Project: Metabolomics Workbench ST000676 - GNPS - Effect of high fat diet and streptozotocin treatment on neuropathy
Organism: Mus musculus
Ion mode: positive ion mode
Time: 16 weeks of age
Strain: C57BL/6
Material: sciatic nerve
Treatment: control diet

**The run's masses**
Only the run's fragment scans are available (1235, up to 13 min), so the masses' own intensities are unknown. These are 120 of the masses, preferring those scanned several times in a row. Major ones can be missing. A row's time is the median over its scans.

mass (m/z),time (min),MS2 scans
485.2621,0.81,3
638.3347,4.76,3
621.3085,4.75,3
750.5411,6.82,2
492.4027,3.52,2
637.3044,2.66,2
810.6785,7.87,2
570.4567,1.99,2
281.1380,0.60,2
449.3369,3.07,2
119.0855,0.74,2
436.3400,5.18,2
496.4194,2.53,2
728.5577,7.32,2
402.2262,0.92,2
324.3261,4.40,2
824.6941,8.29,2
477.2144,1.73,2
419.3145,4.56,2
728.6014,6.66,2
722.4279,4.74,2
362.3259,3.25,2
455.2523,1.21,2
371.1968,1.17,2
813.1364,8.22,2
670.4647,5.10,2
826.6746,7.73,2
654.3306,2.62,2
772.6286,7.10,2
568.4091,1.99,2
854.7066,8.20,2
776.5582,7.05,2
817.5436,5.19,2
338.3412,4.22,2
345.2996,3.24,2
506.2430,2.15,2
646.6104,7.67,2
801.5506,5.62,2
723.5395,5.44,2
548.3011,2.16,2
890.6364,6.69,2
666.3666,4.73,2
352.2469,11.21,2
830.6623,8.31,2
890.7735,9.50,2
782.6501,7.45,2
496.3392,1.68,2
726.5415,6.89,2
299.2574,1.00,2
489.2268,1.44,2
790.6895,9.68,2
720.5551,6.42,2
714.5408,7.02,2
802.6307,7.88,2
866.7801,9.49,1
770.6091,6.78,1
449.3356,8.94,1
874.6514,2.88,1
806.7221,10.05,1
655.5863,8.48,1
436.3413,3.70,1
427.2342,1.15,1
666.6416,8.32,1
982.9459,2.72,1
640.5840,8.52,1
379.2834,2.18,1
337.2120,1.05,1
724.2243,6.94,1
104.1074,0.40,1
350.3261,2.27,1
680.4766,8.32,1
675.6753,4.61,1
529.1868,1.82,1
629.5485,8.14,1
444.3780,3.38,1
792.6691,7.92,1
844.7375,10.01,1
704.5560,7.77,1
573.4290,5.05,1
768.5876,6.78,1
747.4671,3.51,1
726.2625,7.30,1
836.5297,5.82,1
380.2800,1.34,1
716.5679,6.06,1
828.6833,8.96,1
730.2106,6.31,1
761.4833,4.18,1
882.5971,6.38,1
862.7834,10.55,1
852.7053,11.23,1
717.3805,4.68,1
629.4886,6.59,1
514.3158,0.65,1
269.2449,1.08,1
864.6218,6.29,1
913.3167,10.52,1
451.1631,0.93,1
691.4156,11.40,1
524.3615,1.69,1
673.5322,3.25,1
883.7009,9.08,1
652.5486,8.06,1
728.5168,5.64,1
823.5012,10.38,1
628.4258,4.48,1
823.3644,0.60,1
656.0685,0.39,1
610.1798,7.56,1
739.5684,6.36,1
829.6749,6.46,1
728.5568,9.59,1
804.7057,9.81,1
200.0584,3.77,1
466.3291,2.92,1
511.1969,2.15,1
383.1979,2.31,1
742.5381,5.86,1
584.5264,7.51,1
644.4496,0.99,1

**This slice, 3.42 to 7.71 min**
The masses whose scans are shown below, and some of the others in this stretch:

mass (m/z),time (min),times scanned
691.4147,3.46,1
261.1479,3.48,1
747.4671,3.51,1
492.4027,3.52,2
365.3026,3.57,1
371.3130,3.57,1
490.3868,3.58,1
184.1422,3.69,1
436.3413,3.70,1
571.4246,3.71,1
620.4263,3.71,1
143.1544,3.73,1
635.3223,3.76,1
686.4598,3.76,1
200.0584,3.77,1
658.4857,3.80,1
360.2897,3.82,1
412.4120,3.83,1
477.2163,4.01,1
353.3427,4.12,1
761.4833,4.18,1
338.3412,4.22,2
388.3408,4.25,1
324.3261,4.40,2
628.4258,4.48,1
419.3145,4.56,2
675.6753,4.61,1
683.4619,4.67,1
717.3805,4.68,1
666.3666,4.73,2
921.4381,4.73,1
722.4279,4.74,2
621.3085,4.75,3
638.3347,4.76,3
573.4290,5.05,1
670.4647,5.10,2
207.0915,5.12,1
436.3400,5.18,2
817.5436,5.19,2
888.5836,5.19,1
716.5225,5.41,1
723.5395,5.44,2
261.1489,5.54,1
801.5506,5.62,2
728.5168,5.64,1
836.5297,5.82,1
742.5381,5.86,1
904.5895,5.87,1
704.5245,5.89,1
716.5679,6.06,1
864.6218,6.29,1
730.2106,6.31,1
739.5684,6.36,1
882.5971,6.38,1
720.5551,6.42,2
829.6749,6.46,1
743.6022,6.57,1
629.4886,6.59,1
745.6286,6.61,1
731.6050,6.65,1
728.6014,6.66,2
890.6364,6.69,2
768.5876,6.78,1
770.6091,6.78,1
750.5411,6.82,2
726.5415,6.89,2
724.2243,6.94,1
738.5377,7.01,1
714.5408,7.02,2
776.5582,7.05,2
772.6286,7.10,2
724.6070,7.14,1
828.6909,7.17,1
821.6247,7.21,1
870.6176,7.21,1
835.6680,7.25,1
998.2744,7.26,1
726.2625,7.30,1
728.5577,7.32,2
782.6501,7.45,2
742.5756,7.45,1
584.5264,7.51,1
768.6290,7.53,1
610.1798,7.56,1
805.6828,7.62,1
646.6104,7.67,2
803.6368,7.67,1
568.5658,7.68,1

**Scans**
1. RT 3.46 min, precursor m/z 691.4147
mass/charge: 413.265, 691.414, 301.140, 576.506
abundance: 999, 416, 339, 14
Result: Best ion formula, uncertain: C40H60NaO8+. (p = 0.86).
Annotated peaks: 691.414 = C40H60NaO8+ precursor | 413.265 = C24H38NaO4+ | 301.140 = C16H22NaO4+

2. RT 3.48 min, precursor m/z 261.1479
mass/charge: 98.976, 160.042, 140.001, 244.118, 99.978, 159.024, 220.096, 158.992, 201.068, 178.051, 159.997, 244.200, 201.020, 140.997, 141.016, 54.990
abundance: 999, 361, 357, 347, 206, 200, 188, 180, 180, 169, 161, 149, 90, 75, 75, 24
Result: Best ion formula, uncertain: C16H21O3+. This ion alone may not settle the call.

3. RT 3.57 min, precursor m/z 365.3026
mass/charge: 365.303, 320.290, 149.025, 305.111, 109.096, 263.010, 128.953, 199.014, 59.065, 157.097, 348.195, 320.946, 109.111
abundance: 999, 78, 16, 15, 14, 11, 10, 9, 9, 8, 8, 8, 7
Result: Best ion formula, uncertain: C21H42NaO3+. This ion alone may not settle the call.

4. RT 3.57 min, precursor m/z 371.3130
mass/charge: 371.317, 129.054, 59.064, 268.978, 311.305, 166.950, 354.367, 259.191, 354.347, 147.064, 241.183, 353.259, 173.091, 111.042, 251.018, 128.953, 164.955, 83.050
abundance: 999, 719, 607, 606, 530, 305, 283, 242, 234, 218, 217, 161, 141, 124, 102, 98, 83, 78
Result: The ion is C22H43O4+. A better scan would help confirm this.

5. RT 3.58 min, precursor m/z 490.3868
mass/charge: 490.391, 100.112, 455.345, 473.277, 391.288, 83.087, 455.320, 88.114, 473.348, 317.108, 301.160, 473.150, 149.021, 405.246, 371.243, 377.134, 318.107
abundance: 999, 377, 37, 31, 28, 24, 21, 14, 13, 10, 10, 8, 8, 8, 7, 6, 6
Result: Best ion formula, uncertain: C30H52NO4+. A better scan would help confirm this. (p = 0.77).
Annotated peaks: 490.391 = C30H52NO4+ precursor | 100.112 = C6H14N+

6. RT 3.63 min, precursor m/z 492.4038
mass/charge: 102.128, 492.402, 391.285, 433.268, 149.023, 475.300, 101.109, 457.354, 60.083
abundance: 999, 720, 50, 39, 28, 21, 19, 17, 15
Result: Best ion formula, uncertain: C30H54NO4+. (p = 0.81).
Annotated peaks: 492.402 = C30H54NO4+ precursor | 391.285 = C24H39O4+

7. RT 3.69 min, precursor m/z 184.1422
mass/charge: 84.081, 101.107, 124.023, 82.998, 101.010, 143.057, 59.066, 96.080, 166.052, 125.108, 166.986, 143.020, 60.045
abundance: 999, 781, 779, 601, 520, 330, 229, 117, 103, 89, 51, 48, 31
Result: Low-mass fragments fit 101.107 C5H13N2+.

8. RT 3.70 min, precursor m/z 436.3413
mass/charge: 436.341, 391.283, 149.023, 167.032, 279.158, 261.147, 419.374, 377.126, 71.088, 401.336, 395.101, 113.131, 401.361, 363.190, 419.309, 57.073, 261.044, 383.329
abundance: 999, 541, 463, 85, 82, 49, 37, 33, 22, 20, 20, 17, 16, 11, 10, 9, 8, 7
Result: Best ion formula, uncertain: C26H46NO4+. A better scan would help confirm this. (p = 0.78).
Chance of each structure for C26H42O4 [M+NH4]+: 0.08 Dinonyl phthalate, CCCCCCCCCOC(=O)c1ccccc1C(=O)OCCCCCCCCC | 0.06 2-octadecoxycarbonylbenzoic acid, CCCCCCCCCCCCCCCCCCOC(=O)c1ccccc1C(=O)O | 0.04 Octyl decyl phthalate, CCCCCCCCCCOC(=O)c1ccccc1C(=O)OCCCCCCCC | 0.82 other
Annotated peaks: 436.341 = C26H46NO4+ precursor | 391.283 = C24H39O4+ loss of C2H7N | 279.158 = C16H23O4+ | 149.023 = C8H5O3+

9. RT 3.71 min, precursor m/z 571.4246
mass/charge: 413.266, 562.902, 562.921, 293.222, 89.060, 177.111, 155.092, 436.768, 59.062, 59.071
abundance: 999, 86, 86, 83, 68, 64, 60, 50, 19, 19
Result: Low-mass fragments fit 155.092 C6H11N4O+, 89.060 C4H9O2+.

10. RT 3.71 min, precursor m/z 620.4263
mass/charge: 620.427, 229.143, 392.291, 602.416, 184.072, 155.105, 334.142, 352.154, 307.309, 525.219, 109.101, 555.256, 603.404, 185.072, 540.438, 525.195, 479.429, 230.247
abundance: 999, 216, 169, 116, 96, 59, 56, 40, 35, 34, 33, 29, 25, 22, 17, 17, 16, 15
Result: Best ion formula, uncertain: C32H63NO8P+. (p = 0.83).
Annotated peaks: 620.427 = C32H63NO8P+ precursor | 603.404 = C32H60O8P+ loss of NH3 | 602.416 = C32H61NO7P+ loss of H2O | 392.291 = C20H43NO4P+ | 230.247 = C14H32NO+ | 229.143 = C12H21O4+ | 184.072 = C5H15NO4P+ | 109.101 = C8H13+

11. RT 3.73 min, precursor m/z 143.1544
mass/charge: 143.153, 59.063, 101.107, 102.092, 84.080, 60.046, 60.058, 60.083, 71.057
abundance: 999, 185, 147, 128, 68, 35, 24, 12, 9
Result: C8H19N2+; most likely C8H18N2 as [M+H]+. No structure assigned.

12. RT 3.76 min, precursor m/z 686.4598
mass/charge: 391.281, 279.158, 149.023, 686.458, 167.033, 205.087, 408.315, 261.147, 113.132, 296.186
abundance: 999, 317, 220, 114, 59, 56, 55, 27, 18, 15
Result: Best ion formula, uncertain: C40H64NO8+. This ion alone may not settle the call.

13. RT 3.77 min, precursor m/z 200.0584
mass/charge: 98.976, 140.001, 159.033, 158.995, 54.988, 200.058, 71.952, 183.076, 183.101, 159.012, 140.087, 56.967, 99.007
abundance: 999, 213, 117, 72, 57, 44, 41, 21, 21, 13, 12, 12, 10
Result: Reads as calcium adduct ion (CaC7H14NO3+). (p = 0.58)

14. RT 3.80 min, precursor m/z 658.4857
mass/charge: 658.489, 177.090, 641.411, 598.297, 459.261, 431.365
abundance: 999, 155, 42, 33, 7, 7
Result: Formula candidates: C36H68NO9+ 0.16.

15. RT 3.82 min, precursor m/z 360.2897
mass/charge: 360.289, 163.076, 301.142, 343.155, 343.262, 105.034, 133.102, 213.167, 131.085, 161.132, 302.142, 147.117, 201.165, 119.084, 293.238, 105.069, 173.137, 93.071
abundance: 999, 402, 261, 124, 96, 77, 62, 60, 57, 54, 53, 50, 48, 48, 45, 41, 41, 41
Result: Best ion formula, uncertain: C23H38NO2+. A better scan would help confirm this. (p = 0.90).
Annotated peaks: 360.289 = C23H38NO2+ precursor | 343.262 = C23H35O2+ loss of NH3 | 201.165 = C15H21+ | 163.076 = C10H11O2+ | 161.132 = C12H17+ | 147.117 = C11H15+ | 133.102 = C10H13+ | 131.085 = C10H11+ | 105.069 = C8H9+ | 105.034 = C7H5O+

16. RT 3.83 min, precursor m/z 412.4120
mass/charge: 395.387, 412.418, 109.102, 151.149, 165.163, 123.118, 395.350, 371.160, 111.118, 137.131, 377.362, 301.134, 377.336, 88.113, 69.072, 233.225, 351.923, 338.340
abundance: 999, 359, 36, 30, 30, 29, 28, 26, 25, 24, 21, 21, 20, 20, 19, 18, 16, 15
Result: Losses from the precursor: NH3 to 395.387. Formula candidates: C26H54NO2+ 0.65. Top candidate: [M+H]+ of C26H53NO2.

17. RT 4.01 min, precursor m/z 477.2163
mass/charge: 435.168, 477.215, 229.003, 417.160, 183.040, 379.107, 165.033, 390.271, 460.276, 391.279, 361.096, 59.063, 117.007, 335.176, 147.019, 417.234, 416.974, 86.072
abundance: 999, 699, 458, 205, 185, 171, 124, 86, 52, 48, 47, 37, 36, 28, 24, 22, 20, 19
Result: Best ion formula, uncertain: C22H39O7P2+. (p = 0.74).
Annotated peaks: 477.215 = C22H39O7P2+ precursor | 435.168 = C19H33O7P2+ loss of C3H6 | 417.160 = C19H31O6P2+ loss of C3H8O | 379.107 = C15H25O7P2+ loss of C7H14 | 361.096 = C15H23O6P2+ | 229.003 = C5H11O6P2+

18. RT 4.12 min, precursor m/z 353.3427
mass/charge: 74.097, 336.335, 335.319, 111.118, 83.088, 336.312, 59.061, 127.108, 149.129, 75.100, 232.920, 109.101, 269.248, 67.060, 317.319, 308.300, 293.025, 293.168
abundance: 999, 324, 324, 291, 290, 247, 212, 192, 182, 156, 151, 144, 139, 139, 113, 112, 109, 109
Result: Low-mass fragments fit 109.101 C8H13+, 59.061 C2H7N2+.

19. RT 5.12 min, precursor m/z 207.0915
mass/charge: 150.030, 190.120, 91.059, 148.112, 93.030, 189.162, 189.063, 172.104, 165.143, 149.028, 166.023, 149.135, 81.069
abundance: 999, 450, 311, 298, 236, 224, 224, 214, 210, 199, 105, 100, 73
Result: Low-mass fragments fit 81.069 C6H9+.

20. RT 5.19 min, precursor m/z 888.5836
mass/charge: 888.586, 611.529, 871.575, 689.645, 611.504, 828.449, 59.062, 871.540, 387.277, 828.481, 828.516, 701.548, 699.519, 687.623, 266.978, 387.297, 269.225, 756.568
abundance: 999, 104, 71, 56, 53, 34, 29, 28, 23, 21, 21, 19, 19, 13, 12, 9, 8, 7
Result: Best ion formula, uncertain: C49H88KNO8P+.
Annotated peaks: 888.586 = C49H88KNO8P+ precursor | 689.645 = C45H85O4+ | 269.225 = C20H29+

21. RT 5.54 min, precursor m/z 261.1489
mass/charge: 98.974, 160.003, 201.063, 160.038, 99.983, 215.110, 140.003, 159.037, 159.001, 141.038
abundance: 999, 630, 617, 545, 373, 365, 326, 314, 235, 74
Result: Best ion formula, uncertain: C16H21O3+. Possibly formed in the source. Some main peaks are unassigned, so the spectrum may be mixed.

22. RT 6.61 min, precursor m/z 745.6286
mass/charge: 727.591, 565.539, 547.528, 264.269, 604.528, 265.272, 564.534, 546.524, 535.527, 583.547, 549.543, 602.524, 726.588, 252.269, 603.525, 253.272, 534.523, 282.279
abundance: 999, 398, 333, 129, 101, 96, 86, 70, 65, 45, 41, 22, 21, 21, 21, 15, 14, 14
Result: Best ion formula, uncertain: C42H85N2O8+. This ion alone may not settle the call.

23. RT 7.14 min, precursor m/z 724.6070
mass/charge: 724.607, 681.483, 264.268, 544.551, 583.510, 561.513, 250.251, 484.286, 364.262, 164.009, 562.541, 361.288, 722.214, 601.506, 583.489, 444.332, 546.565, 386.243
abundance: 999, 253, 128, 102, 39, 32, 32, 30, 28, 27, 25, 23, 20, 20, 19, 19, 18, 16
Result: Best ion formula, uncertain: C43H82NO7+. This ion alone may not settle the call.

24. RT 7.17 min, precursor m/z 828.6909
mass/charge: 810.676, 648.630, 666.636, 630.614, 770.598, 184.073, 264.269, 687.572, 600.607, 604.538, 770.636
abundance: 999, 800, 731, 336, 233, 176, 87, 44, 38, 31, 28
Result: Best ion formula, uncertain: C48H94NO9+. (p = 0.54).
Annotated peaks: 666.636 = C42H84NO4+ | 648.630 = C42H82NO3+ | 264.269 = C18H34N+

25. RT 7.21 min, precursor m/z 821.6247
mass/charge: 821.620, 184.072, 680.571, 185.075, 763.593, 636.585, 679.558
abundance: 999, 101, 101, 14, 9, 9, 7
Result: Best ion formula, uncertain: C48H87NO7P+. The selected precursor is its M+1 isotope peak. (p = 0.65)

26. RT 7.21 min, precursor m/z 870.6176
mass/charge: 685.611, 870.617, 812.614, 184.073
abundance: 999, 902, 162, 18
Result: Tentatively the lipid PS 42:3 (C48H88NO10P, [M+H]+). (p = 0.51).
Annotated peaks: 870.617 = C48H89NO10P+ precursor | 812.614 = C46H87NO8P+ loss of C2H2O2 | 685.611 = C45H81O4+

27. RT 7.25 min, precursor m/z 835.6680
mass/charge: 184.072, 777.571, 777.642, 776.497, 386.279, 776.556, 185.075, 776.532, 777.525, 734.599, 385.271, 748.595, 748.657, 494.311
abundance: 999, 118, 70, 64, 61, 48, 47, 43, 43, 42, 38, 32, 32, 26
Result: Best ion formula, uncertain: C49H92N2O6P+. (p = 0.70).
Annotated peaks: 184.072 = C5H15NO4P+

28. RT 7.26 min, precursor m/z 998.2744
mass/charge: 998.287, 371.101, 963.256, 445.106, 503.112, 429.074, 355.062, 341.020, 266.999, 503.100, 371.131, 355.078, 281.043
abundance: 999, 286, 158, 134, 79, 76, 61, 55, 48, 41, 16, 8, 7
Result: Reads as siloxane background ion. A better scan would help confirm this. (p = 0.93)

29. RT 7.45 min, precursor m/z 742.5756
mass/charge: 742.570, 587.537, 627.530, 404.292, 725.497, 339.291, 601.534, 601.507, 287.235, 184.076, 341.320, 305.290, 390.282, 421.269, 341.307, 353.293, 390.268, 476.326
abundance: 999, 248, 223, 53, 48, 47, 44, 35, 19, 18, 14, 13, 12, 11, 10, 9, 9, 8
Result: Best ion formula, uncertain: C42H81NO7P+. A better scan would help confirm this. (p = 0.76).
Annotated peaks: 742.570 = C42H81NO7P+ precursor | 587.537 = C39H71O3+ | 341.320 = C25H41+ | 339.291 = C21H39O3+ | 184.076 = C12H10NO+

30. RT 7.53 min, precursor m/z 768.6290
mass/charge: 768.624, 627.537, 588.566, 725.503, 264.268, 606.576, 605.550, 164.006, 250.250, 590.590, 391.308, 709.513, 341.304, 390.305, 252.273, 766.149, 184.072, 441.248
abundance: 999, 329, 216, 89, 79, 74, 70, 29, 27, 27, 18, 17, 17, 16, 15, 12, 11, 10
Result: Losses from the precursor: C6H10O5 to 606.576, C6H12O6 to 588.566.

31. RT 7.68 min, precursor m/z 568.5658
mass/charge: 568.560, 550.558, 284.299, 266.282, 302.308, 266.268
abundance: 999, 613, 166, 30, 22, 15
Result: Losses from the precursor: H2O to 550.558. Formula candidates: C36H74NO3+ 0.95. Top candidate: [M+H]+ of C36H73NO3. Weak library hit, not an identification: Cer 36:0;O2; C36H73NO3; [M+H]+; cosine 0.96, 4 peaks.

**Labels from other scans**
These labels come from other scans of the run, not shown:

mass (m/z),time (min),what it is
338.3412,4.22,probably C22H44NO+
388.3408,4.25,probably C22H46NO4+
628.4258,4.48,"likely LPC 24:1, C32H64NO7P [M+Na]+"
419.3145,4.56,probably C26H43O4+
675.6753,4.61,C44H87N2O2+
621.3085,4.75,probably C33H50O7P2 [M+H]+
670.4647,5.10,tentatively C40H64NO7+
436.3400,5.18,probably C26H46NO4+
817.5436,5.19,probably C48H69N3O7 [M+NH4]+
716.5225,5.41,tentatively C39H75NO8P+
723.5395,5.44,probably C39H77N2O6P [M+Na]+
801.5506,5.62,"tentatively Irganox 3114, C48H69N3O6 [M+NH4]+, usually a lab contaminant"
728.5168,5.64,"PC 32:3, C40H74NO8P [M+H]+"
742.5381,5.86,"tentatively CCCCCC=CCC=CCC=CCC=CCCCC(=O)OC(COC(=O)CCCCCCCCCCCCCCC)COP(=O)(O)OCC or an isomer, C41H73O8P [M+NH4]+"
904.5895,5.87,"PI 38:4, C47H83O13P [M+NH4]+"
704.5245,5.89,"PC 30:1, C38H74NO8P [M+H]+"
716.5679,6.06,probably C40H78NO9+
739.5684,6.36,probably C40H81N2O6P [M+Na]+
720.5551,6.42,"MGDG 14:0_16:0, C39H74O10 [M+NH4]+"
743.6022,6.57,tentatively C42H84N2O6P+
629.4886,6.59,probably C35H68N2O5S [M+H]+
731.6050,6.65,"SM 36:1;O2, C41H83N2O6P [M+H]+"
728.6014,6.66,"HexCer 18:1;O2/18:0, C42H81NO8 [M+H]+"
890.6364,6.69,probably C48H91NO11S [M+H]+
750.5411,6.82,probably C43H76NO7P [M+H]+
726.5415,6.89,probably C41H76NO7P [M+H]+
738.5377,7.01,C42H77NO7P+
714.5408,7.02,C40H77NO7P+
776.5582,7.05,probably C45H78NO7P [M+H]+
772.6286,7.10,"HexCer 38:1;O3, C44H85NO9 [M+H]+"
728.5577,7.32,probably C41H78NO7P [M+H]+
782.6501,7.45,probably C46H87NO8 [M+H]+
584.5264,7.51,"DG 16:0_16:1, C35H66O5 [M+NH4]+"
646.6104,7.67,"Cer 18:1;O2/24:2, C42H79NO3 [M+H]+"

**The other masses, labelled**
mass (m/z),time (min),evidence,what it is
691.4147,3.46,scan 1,tentatively C40H60NaO8+
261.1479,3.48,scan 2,tentatively C16H21O3+
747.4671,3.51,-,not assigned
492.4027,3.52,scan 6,tentatively C30H54NO4+
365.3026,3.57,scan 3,tentatively C21H42NaO3+
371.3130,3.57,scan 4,probably C22H43O4+
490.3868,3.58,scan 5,tentatively C30H52NO4+
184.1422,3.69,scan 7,not assigned
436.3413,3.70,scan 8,tentatively C26H46NO4+
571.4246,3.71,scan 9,not assigned
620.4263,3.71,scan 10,tentatively C32H63NO8P+
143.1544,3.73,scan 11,probably C8H18N2 [M+H]+
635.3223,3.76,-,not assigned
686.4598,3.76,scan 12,tentatively C40H64NO8+
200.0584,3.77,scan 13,probably a calcium adduct ion
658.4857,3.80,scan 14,not assigned
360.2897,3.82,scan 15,tentatively C23H38NO2+
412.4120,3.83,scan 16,not assigned
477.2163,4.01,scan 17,tentatively C22H39O7P2+
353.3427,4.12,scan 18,not assigned
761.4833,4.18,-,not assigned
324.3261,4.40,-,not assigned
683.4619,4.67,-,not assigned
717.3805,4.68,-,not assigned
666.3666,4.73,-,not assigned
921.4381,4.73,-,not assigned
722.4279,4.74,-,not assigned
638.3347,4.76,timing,probably [M+NH4]+ of the molecule that gives 621.3085 (C33H50O7P2)
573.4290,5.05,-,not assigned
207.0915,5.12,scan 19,not assigned
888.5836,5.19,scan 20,tentatively C49H88KNO8P+
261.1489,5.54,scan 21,tentatively C16H21O3+ (the spectrum may be mixed)
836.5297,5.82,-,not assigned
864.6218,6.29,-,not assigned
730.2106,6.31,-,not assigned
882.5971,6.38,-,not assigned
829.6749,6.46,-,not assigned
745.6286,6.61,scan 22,tentatively C42H85N2O8+
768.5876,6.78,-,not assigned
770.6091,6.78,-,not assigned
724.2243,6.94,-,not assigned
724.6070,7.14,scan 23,tentatively C43H82NO7+
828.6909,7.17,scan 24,tentatively C48H94NO9+
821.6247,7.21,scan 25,perhaps an isotope peak of C48H87NO7P+
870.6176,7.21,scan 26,"tentatively PS 42:3, C48H88NO10P [M+H]+"
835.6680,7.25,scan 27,tentatively C49H92N2O6P+
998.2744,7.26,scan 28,probably a siloxane background ion
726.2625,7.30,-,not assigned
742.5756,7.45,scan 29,tentatively C42H81NO7P+
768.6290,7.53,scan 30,not assigned
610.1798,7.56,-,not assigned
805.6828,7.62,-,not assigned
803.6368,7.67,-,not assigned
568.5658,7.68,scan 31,not assigned

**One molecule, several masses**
- At 4.75 min, 2 masses probably come from one molecule, C33H50O7P2: 621.3085 [M+H]+ and 638.3347 [M+NH4]+.